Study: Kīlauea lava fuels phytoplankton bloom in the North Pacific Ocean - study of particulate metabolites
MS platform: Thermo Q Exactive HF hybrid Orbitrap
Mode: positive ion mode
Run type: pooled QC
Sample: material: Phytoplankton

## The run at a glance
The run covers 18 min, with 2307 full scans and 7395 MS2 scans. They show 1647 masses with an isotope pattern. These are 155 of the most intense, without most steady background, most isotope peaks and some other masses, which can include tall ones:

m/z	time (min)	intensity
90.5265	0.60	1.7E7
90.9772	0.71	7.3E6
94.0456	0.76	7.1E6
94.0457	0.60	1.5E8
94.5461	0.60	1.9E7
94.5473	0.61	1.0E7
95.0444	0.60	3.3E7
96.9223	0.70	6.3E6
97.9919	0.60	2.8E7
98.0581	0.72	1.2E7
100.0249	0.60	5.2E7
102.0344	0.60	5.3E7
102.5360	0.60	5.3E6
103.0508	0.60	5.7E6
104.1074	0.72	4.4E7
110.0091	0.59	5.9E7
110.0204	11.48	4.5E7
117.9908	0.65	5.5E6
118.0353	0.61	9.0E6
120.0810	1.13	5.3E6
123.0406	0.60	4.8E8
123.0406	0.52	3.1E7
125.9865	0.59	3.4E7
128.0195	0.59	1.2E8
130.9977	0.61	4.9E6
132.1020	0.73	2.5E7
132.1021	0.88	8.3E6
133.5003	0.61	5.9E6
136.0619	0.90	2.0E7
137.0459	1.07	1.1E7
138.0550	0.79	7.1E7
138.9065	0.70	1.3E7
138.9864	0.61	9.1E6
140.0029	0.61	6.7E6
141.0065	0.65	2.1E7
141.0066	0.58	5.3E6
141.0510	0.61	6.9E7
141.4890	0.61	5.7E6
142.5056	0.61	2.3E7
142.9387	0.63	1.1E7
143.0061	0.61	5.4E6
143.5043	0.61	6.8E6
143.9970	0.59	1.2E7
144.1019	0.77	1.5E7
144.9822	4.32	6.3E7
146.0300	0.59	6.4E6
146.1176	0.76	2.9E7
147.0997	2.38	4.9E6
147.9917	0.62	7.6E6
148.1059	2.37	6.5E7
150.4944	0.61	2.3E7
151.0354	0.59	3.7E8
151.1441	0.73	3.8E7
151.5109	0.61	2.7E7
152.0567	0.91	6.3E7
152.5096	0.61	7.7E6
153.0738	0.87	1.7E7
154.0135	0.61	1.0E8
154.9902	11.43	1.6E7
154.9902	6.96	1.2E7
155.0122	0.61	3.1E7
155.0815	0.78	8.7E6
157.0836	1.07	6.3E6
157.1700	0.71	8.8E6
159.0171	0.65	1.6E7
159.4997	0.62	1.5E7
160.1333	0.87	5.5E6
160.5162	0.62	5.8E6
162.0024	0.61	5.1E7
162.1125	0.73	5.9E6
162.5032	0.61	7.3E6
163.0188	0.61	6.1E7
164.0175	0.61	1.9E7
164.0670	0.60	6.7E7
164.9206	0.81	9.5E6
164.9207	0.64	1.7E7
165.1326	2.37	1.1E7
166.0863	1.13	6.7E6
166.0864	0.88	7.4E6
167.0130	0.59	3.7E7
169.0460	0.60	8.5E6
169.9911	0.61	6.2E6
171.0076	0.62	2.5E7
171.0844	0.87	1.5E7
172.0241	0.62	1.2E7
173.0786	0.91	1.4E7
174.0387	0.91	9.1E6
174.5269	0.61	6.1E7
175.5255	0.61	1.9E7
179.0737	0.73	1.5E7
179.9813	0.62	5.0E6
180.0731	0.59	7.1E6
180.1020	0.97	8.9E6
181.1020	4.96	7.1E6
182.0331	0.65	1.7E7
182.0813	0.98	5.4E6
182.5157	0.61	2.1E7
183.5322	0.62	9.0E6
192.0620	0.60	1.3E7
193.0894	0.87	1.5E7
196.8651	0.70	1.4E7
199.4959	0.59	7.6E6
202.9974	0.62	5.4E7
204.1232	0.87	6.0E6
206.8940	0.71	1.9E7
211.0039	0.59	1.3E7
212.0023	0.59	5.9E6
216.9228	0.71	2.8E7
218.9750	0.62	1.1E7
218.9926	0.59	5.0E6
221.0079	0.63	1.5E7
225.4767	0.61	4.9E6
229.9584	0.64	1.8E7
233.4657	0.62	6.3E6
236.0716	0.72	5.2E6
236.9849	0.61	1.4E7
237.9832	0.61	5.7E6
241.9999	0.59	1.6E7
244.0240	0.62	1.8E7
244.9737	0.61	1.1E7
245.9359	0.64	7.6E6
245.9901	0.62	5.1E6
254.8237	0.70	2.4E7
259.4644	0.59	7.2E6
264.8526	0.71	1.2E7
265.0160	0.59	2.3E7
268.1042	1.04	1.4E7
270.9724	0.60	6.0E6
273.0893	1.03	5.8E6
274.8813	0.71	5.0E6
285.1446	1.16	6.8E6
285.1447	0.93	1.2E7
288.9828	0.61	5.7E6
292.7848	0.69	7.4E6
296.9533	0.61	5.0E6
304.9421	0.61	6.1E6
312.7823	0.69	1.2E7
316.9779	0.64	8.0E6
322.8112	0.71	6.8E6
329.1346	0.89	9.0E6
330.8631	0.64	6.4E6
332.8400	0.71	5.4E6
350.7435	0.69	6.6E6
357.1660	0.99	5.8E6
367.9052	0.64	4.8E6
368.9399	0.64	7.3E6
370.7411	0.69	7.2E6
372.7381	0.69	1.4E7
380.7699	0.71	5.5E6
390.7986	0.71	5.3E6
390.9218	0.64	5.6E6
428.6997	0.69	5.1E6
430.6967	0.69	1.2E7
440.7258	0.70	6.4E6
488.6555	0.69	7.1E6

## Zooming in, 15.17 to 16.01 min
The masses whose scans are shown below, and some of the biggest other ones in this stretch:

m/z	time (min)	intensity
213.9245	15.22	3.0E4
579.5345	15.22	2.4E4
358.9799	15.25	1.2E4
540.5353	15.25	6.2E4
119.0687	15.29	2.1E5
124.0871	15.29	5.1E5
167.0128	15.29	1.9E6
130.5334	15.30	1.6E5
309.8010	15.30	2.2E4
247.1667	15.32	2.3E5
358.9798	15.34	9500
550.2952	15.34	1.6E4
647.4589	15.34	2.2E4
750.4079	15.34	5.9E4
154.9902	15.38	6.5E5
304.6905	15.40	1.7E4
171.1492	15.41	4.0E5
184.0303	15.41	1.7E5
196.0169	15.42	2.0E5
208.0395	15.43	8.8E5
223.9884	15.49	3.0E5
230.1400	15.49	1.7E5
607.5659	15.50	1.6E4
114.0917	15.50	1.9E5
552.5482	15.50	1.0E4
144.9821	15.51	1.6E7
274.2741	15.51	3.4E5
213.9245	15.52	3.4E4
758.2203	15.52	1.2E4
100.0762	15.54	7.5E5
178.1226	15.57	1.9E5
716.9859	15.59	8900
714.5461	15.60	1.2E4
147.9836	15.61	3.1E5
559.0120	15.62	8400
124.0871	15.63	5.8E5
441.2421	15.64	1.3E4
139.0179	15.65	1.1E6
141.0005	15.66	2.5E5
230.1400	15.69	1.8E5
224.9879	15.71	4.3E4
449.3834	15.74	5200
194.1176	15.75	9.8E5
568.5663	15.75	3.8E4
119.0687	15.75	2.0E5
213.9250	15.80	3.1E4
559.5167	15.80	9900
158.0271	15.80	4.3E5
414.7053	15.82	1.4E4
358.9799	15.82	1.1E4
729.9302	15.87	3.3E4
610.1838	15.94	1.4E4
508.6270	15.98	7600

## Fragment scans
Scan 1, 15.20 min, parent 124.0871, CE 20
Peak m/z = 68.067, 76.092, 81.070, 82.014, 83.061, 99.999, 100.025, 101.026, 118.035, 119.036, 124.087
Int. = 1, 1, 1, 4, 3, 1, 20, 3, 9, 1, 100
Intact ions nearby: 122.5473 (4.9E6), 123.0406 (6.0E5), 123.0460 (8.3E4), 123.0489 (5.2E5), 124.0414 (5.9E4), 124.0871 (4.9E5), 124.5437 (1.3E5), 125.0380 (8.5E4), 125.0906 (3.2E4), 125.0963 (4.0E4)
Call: Ion C6H10N3+, likely [M+H]+ of C6H9N3; structure open.

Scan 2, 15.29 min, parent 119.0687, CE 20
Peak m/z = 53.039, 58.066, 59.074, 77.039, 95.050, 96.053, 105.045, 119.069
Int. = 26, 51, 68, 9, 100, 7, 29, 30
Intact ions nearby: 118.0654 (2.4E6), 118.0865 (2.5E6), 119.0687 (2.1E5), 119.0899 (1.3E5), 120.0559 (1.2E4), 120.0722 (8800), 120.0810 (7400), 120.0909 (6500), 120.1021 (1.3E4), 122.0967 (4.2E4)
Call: Ion formula probably C8H8N+. What was isolated is the M+1 isotope of that ion.

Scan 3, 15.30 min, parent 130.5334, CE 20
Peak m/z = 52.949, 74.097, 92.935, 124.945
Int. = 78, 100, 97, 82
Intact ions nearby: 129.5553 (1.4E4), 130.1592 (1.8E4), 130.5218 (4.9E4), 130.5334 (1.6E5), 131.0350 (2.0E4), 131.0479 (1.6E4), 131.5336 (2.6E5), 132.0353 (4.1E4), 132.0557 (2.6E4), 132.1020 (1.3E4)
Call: Reads as inorganic or metal-containing ion.

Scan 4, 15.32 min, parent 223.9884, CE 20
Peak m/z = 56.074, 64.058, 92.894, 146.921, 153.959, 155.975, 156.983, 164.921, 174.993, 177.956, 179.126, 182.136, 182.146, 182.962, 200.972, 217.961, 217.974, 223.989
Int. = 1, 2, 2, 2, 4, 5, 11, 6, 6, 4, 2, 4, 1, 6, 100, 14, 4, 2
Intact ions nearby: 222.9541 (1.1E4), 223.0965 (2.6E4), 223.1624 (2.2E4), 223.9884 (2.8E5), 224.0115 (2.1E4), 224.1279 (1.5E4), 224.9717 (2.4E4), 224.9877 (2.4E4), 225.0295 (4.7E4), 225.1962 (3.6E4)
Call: Reads as inorganic or metal-containing ion.

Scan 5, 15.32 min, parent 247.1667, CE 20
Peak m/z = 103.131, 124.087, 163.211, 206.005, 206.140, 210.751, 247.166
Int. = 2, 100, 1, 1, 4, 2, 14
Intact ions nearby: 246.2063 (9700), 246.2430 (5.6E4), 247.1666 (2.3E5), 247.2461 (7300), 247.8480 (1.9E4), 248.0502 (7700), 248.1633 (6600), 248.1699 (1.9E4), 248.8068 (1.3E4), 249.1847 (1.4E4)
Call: Ion formula probably C12H19N6+.
Peak assignments:
124.087: C6H10N3+ loss of C6H9N3
206.140: C10H16N5+ loss of C2H3N
247.166: C12H19N6+ (precursor)

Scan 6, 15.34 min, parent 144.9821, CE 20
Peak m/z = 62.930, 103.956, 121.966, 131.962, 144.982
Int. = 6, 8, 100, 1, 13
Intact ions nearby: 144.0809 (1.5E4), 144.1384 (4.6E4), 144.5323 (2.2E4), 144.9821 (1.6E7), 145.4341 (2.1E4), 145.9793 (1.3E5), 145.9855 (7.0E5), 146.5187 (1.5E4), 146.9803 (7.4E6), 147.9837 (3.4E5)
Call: Reads as inorganic or metal-containing ion.

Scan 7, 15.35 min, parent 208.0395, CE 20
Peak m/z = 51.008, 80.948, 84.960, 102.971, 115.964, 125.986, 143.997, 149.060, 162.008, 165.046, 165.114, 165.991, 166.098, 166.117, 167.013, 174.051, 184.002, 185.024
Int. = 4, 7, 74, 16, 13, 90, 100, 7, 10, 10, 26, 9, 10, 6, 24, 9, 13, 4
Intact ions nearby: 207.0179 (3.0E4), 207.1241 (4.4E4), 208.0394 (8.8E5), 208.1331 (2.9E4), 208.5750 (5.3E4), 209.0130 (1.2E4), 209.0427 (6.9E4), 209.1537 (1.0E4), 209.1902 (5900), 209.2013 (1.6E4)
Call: Likely calcium adduct ion: CaC7H10N3O2+. A better scan would help confirm this.

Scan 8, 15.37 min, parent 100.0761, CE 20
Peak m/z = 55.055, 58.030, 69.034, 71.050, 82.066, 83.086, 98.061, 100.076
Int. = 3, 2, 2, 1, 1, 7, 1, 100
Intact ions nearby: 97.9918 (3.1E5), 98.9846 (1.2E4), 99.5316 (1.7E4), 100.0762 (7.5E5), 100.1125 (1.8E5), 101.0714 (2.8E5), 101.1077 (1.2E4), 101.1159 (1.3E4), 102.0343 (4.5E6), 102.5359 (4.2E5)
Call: Ion formula probably C5H10NO+.

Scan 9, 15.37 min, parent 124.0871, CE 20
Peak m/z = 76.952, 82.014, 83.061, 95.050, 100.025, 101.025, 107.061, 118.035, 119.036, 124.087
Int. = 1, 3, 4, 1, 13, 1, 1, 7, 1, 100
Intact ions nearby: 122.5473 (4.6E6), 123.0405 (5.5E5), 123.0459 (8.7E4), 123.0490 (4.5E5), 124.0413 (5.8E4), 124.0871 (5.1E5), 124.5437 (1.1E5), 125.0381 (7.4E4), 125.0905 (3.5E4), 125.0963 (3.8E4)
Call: Ion formula C6H10N3+; adduct and structure open.

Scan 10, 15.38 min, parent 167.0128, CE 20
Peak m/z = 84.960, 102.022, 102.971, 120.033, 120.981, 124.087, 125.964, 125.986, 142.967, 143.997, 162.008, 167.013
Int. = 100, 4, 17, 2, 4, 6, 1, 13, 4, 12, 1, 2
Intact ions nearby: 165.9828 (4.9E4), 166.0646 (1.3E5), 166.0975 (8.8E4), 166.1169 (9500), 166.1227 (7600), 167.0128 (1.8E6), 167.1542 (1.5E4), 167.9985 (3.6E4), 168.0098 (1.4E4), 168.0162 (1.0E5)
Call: Reads as inorganic or metal-containing ion.

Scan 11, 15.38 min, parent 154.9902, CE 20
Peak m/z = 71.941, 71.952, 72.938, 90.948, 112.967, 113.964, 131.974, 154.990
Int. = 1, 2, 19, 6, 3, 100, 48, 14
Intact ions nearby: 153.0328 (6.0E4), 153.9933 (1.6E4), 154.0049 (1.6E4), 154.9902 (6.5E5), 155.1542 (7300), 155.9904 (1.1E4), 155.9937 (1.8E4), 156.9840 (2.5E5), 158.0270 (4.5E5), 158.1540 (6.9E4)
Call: Reads as inorganic or metal-containing ion.

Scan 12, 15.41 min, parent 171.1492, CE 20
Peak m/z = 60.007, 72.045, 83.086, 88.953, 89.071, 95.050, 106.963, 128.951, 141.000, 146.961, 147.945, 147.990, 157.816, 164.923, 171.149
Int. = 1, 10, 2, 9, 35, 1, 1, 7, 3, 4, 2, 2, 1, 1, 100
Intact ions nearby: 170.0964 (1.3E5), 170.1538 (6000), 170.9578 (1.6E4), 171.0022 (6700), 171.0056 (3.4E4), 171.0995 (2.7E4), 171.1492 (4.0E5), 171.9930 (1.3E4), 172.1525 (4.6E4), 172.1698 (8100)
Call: Ion C9H19N2O+, likely [M+H]+ of C9H18N2O; structure open. A better scan would help confirm this.
Chance of each structure for C9H18N2O [M+H]+:
3-Cyclohexyl-1,1-dimethylurea, CN(C)C(=O)NC1CCCCC1 (0.32)
none of these (0.68)
Peak assignments:
72.045: C3H6NO+ loss of C6H13N
83.086: C6H11+ loss of C3H8N2O
89.071: C3H9N2O+ loss of C6H10
171.149: C9H19N2O+ (precursor)

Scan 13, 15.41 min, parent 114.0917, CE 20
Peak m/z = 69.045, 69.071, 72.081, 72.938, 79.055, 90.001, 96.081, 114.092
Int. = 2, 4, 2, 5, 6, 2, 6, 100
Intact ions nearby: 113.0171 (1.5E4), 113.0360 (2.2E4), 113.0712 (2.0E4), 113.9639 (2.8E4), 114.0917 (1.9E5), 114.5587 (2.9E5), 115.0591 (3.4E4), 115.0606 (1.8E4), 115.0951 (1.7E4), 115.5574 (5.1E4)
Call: [M+H]+ of C6H11NO; best candidate, uncertain: Caprolactam, OC1=NCCCCC1. The spectrum may be mixed.
Chance of each structure:
Caprolactam, OC1=NCCCCC1 as [M+H]+ (0.51)
Aminocaproic acid, NCCCCCC(=O)O as [M+H-H2O]+ (0.06)
none of these (0.43)
Peak assignments:
69.071: C5H9+ loss of CH3NO
72.081: C4H10N+ loss of C2H2O
79.055: C6H7+ loss of H2O + NH3
96.081: C6H10N+ loss of H2O
114.092: C6H12NO+ (precursor)

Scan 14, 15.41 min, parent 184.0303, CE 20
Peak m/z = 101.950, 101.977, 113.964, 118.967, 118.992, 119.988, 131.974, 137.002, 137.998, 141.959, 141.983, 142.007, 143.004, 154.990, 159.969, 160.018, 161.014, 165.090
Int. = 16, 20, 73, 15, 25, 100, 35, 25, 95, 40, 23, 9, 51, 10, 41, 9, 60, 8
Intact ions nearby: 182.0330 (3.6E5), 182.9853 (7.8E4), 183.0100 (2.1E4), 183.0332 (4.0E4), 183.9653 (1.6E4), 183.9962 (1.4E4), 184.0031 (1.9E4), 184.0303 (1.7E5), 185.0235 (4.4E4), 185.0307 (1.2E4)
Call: Reads as inorganic or metal-containing ion.

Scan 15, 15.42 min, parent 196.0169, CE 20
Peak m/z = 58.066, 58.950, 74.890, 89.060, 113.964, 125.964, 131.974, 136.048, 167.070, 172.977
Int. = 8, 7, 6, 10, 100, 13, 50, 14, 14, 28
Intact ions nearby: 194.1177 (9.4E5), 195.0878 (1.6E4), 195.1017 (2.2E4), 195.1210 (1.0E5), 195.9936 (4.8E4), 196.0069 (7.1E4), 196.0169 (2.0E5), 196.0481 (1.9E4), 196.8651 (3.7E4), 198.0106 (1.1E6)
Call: Reads as inorganic or metal-containing ion.

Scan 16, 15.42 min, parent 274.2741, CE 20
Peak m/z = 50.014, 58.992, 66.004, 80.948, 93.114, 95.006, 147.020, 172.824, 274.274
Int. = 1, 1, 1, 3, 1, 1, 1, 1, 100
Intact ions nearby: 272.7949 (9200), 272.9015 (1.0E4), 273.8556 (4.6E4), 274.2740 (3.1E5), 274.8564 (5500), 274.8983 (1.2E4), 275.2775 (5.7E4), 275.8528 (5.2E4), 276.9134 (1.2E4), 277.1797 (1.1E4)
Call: Ion formula probably C16H36NO2+.

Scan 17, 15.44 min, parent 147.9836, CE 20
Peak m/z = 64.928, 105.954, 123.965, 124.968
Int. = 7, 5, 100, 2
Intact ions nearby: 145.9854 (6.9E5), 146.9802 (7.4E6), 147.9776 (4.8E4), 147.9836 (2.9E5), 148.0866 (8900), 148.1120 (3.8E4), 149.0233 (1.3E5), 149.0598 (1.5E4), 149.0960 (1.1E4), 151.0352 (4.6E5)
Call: Reads as inorganic or metal-containing ion.

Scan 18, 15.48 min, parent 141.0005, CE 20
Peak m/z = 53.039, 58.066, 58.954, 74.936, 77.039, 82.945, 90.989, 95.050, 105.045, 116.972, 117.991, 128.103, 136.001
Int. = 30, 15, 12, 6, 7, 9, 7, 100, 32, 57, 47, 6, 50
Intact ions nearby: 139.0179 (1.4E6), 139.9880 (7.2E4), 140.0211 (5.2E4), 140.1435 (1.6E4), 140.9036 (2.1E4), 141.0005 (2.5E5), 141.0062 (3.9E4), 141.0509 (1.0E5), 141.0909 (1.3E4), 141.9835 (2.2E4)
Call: Ion formula C6H5O2S+; adduct and structure open. Much of the strong signal is not assigned to this ion.

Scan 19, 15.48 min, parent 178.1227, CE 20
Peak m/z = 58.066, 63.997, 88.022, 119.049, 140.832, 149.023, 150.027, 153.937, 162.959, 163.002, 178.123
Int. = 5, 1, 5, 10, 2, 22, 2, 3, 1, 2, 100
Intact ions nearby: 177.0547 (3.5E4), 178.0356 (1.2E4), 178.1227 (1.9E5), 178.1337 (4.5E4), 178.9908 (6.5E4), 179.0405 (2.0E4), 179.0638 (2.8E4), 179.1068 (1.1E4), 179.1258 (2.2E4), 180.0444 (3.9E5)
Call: Ion formula probably C11H16NO+.

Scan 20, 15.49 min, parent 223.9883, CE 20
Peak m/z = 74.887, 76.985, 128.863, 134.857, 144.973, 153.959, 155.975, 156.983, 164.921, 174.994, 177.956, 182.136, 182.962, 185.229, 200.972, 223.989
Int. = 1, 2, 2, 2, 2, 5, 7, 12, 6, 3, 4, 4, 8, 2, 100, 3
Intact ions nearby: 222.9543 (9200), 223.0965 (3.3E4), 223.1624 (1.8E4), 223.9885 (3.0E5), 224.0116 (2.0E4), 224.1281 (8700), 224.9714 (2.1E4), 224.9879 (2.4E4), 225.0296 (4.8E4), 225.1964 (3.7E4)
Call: Reads as inorganic or metal-containing ion.

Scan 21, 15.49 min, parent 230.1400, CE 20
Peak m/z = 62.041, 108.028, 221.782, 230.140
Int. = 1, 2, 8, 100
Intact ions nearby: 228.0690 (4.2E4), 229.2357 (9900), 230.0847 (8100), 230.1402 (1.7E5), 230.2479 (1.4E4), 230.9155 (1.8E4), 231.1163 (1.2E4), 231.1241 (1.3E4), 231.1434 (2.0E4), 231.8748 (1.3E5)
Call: Ion formula C12H16N5+; adduct and structure open. A better scan would help confirm this.

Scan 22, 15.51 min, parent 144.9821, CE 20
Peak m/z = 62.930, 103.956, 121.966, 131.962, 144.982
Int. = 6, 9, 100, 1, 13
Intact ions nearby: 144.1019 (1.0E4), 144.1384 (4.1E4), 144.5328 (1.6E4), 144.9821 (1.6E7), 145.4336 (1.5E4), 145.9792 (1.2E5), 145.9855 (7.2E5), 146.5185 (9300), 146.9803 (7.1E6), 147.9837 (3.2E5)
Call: Reads as inorganic or metal-containing ion.

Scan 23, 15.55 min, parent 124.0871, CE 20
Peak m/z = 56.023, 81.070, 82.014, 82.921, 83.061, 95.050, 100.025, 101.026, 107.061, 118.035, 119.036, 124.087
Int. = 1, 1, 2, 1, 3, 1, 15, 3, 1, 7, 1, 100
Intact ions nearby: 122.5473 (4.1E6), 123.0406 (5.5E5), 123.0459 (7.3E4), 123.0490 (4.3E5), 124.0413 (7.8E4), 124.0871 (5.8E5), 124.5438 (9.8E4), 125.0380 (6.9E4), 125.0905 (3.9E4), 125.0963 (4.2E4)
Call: Ion formula C6H10N3+; adduct and structure open. A better scan would help confirm this.

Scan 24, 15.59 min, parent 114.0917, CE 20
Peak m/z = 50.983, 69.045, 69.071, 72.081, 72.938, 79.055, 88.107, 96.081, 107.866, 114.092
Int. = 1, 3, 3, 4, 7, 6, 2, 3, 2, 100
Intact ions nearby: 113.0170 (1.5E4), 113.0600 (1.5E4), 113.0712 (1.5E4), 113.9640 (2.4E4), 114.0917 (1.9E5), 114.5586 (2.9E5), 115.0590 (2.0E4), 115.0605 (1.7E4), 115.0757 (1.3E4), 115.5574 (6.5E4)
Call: Ion C6H12NO+, likely [M+H]+ of C6H11NO; structure open. The spectrum may be mixed.
Chance of each structure for C6H11NO [M+H]+:
Caprolactam, OC1=NCCCCC1 (0.18)
none of these (0.82)
Peak assignments:
69.071: C5H9+ loss of CH3NO
72.081: C4H10N+ loss of C2H2O
79.055: C6H7+ loss of H2O + NH3
96.081: C6H10N+ loss of H2O
114.092: C6H12NO+ (precursor)

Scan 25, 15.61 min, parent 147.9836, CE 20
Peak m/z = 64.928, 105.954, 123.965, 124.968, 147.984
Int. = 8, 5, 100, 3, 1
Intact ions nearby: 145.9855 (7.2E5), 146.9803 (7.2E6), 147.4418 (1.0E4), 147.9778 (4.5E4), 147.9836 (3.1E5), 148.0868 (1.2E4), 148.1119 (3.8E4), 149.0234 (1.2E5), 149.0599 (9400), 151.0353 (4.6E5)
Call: Reads as inorganic or metal-containing ion.

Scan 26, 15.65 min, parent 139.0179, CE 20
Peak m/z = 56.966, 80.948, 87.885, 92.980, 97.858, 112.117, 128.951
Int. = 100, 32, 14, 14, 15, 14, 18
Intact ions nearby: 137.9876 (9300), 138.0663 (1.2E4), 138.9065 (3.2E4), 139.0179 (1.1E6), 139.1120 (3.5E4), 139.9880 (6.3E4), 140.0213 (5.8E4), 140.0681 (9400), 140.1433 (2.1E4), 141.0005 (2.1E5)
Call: Reads as inorganic or metal-containing ion.

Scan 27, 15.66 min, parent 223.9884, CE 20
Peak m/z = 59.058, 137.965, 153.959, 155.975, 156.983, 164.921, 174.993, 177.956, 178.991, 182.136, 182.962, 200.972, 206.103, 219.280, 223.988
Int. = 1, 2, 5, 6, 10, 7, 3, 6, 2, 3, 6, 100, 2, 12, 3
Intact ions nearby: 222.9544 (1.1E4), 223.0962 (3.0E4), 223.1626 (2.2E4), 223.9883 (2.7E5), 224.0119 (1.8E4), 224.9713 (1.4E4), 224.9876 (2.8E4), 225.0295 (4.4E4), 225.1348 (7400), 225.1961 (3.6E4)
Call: Reads as inorganic or metal-containing ion.

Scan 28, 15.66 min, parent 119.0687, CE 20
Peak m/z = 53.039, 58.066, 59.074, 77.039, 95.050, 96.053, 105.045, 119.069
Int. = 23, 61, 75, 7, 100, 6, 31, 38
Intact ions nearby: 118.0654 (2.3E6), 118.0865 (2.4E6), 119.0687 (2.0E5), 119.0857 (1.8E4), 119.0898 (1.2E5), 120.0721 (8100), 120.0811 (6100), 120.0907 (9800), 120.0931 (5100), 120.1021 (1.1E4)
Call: Ion formula C8H8N+; adduct and structure open. What was isolated is the M+1 isotope of that ion.

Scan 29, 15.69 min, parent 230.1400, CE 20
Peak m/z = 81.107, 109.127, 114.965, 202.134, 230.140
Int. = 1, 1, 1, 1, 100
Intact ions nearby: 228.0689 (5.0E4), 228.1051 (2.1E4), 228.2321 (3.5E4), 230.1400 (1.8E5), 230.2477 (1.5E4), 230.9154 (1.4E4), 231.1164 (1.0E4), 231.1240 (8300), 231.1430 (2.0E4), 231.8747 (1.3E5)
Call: Ion formula C12H16N5+; adduct and structure open. A better scan would help confirm this.

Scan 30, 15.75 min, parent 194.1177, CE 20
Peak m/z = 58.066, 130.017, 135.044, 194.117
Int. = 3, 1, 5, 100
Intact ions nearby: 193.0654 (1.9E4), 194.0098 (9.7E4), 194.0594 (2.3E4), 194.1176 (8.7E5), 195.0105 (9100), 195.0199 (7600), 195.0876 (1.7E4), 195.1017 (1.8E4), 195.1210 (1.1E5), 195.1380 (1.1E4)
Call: Ion C11H16NO2+, likely [M+H]+ of C11H15NO2; structure open.
Chance of each structure for C11H15NO2 [M+H]+:
1,3-Benzodioxolylbutanamine, CCC(N)Cc1ccc2c(c1)OCO2 (0.34)
3-[[ethyl(methyl)amino]methyl]benzoic acid, CCN(C)Cc1cccc(C(=O)O)c1 (0.06)
none of these (0.60)
Peak assignments:
58.066: C3H8N+ loss of C8H8O2
135.044: C8H7O2+ loss of C3H9N
194.117: C11H16NO2+ (precursor)

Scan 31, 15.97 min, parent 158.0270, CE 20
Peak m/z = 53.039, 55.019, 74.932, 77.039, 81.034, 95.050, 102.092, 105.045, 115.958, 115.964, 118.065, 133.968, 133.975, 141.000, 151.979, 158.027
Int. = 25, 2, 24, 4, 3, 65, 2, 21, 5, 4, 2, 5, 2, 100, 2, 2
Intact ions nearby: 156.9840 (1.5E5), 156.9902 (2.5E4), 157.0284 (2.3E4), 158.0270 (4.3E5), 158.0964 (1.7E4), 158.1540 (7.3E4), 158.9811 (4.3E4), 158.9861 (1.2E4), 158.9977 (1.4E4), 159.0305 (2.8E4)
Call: Benzenesulfonamide, C6H7NO2S, [M+H]+, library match (level 2). SMILES N=S(=O)(O)c1ccccc1.
Peak assignments:
53.039: C4H5+ loss of C2H3NO2S
55.019: C3H3O+ loss of C3H5NOS
77.039: C6H5+ phenyl
81.034: C5H5O+ loss of CH3NOS
95.050: C6H7O+ loss of HNOS
141.000: C6H5O2S+ loss of NH3
158.027: C6H8NO2S+ (precursor)

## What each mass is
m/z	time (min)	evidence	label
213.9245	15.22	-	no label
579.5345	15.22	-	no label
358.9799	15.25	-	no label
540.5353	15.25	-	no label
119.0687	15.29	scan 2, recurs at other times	perhaps an isotope peak of C8H8N+ (perhaps background, or a peak's tail)
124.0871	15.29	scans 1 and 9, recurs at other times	probably C6H9N3 [M+H]+ (perhaps background, or a peak's tail)
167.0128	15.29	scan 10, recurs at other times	probably an inorganic or metal-containing ion (perhaps background, or a peak's tail)
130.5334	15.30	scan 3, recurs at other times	probably an inorganic or metal-containing ion (perhaps background, or a peak's tail)
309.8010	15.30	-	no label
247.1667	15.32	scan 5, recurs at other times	tentatively C12H19N6+ (perhaps background, or a peak's tail)
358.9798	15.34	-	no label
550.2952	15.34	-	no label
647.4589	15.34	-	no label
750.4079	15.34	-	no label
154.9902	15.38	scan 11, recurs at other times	probably an inorganic or metal-containing ion (perhaps background, or a peak's tail)
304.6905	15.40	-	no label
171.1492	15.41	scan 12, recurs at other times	probably C9H18N2O [M+H]+ (perhaps background, or a peak's tail)
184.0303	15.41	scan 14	probably an inorganic or metal-containing ion
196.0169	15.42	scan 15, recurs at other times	probably an inorganic or metal-containing ion (perhaps background, or a peak's tail)
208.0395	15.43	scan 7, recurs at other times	probably a calcium adduct ion (perhaps background, or a peak's tail)
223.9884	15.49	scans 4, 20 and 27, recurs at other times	probably an inorganic or metal-containing ion (perhaps background, or a peak's tail)
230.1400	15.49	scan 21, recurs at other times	probably C12H16N5+ (perhaps background, or a peak's tail)
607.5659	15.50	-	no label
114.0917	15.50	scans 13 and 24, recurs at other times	tentatively Caprolactam, C6H11NO [M+H]+ (the spectrum may be mixed), usually a lab contaminant (perhaps background, or a peak's tail)
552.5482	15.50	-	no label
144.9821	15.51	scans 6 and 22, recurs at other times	probably an inorganic or metal-containing ion (perhaps background, or a peak's tail)
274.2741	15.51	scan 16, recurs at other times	tentatively C16H36NO2+ (perhaps background, or a peak's tail)
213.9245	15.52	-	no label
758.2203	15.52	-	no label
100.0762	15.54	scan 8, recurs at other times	tentatively C5H10NO+ (perhaps background, or a peak's tail)
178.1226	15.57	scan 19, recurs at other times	tentatively C11H16NO+ (perhaps background, or a peak's tail)
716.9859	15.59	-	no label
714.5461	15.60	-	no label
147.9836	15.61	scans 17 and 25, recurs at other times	probably an inorganic or metal-containing ion (perhaps background, or a peak's tail)
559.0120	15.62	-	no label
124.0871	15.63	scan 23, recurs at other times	probably C6H10N3+ (perhaps background, or a peak's tail)
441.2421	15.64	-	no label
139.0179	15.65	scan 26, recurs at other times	probably an inorganic or metal-containing ion (perhaps background, or a peak's tail)
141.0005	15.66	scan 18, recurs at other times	probably C6H5O2S+ (the spectrum may be mixed) (perhaps background, or a peak's tail)
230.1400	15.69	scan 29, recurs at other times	probably C12H16N5+ (perhaps background, or a peak's tail)
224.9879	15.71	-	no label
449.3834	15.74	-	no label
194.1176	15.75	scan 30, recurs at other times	probably C11H15NO2 [M+H]+ (perhaps background, or a peak's tail)
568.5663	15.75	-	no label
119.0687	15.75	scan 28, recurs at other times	perhaps an isotope peak of C8H8N+ (perhaps background, or a peak's tail)
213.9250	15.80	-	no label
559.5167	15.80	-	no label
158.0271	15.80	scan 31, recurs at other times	putatively Benzenesulfonamide, C6H7NO2S [M+H]+ (perhaps background, or a peak's tail)
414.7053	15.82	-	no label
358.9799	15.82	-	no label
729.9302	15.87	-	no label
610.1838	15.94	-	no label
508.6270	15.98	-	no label